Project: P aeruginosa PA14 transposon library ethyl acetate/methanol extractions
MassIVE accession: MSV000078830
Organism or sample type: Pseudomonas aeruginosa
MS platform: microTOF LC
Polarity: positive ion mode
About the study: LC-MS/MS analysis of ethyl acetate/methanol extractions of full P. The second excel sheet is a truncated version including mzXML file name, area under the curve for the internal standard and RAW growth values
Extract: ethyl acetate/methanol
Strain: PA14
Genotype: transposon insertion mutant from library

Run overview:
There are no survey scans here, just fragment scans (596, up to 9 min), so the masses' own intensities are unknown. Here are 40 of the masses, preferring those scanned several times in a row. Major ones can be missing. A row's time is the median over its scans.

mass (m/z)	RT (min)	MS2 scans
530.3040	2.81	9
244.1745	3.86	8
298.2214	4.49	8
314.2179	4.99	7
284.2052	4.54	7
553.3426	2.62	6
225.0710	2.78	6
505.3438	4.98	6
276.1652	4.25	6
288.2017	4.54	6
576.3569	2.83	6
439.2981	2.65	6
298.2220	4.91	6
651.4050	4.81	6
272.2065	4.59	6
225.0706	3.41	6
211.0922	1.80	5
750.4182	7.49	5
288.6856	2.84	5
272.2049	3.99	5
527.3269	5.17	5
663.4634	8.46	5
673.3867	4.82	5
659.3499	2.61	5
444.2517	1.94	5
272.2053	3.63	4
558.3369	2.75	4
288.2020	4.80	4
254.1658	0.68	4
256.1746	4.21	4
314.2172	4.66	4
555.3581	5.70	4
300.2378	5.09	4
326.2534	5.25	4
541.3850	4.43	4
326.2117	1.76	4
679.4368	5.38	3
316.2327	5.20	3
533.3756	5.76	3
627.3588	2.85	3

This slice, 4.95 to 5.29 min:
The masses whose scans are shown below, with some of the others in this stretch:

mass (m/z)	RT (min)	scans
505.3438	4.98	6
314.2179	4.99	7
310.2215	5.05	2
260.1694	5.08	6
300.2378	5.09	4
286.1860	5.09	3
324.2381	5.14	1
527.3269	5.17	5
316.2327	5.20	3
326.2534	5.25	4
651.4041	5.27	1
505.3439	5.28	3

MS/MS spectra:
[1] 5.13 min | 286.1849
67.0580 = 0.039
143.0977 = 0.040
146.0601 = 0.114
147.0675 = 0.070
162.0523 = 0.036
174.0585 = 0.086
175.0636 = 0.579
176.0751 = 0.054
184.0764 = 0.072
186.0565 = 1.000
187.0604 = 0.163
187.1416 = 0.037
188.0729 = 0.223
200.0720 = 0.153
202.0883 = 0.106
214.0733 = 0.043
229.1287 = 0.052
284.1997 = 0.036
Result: Likely calcium adduct ion: CaC15H29NNa+.

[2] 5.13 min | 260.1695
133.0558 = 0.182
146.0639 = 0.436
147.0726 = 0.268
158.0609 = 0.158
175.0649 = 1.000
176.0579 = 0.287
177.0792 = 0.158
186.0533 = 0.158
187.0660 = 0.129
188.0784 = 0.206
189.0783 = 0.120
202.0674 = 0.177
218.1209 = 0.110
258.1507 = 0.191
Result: Likely calcium adduct ion: CaC15H26N+. A better scan would help confirm this.

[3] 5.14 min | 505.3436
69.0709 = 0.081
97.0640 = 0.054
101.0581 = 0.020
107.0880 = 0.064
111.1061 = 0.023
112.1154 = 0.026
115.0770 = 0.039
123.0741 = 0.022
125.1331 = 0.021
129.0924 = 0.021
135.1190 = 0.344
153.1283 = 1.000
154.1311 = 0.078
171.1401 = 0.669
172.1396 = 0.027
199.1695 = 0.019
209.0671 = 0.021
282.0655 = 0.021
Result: [M+H]+ of C26H48O9; probably Rha-C10-C10, CCCCCCCC(CC(=O)O)OC(=O)CC(CCCCCCC)OC1OC(C)C(O)C(O)C1O or a near isomer. Much of the strong signal is not assigned to this ion.

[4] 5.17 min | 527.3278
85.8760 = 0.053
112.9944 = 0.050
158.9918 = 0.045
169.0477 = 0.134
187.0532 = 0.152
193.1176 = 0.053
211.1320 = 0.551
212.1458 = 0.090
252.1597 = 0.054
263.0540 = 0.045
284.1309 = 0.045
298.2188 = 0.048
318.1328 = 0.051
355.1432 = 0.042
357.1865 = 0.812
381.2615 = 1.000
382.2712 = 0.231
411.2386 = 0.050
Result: [M+Na]+ of C26H48O9; probably Rha-C10-C10, CCCCCCCC(CC(=O)O)OC(=O)CC(CCCCCCC)OC1OC(C)C(O)C(O)C1O or a near isomer. Likely class: Fatty Acyls.
Fragment ions:
411.2386 = C20H36NaO7+
381.2615 = C20H38NaO5+
193.1176 = C10H18NaO2+

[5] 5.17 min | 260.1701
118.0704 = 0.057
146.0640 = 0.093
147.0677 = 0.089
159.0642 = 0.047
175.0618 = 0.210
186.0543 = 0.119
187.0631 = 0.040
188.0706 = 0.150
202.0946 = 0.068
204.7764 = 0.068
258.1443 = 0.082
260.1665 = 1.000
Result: Likely calcium adduct ion: CaC15H26N+. A better scan would help confirm this.

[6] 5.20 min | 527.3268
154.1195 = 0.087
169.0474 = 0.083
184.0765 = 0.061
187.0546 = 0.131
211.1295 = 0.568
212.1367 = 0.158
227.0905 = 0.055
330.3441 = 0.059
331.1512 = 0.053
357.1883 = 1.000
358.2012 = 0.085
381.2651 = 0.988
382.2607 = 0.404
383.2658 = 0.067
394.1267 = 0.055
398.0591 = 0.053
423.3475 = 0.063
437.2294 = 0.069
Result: [M+Na]+ of C26H48O9; probably Rha-C10-C10, CCCCCCCC(CC(=O)O)OC(=O)CC(CCCCCCC)OC1OC(C)C(O)C(O)C1O or a near isomer. Likely class: Fatty Acyls.
Fragment ions:
211.1295 = C10H20NaO3+
169.0474 = C6H10NaO4+

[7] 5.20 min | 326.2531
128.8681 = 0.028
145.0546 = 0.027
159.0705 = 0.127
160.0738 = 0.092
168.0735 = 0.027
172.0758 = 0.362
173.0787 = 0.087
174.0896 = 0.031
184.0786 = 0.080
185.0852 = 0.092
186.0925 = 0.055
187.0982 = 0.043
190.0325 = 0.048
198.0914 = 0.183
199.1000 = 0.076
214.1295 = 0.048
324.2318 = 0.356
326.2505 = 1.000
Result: Ion formula probably C22H32NO+.
Fragment ions:
326.2505 = precursor
198.0914 = C13H12NO+
186.0925 = C12H12NO+
174.0896 = C11H12NO+
172.0758 = C11H10NO+
160.0738 = C10H10NO+
Ranked candidates for C22H31NO [M+H]+:
3-[(E)-dodec-1-enyl]-2-methyl-1H-quinolin-4-one, CCCCCCCCCCC=Cc1c(C)[nH]c2ccccc2c1=O (0.14)
2-[(E)-tridec-4-enyl]-1H-quinolin-4-one, CCCCCCCCC=CCCCc1cc(=O)c2ccccc2[nH]1 (0.07)
2-[(Z)-dodec-5-enyl]-1-methylquinolin-4-one, CCCCCCC=CCCCCc1cc(=O)c2ccccc2n1C (0.05)
2-[(E)-dodec-1-enyl]-1-methylquinolin-4-one, CCCCCCCCCCC=Cc1cc(=O)c2ccccc2n1C (0.04)
1-ethyl-2-[(E)-undec-1-enyl]quinolin-4-one, CCCCCCCCCC=Cc1cc(=O)c2ccccc2n1CC (0.03)
something else (0.67)

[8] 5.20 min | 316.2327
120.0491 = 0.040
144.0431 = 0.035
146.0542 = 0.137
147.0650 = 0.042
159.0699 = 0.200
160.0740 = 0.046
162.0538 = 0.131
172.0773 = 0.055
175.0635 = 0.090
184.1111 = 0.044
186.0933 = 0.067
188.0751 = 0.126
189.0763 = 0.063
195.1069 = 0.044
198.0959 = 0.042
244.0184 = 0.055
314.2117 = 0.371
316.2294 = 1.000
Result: C20H30NO2+; most likely C20H29NO2 as [M+H]+. No structure assigned.

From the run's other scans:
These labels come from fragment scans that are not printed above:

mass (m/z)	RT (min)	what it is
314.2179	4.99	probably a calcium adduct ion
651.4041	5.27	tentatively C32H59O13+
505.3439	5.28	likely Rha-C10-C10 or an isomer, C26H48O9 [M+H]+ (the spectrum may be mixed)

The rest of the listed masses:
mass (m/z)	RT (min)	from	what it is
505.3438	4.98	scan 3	likely Rha-C10-C10 or an isomer, C26H48O9 [M+H]+ (the spectrum may be mixed)
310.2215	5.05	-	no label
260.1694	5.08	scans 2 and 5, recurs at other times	probably a calcium adduct ion (perhaps background, or a peak's tail)
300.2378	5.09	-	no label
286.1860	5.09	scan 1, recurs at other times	probably a calcium adduct ion (perhaps background, or a peak's tail)
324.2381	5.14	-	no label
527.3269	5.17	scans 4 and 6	likely Rha-C10-C10 or an isomer, C26H48O9 [M+Na]+
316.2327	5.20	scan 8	probably C20H29NO2 [M+H]+
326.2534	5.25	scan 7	tentatively C22H32NO+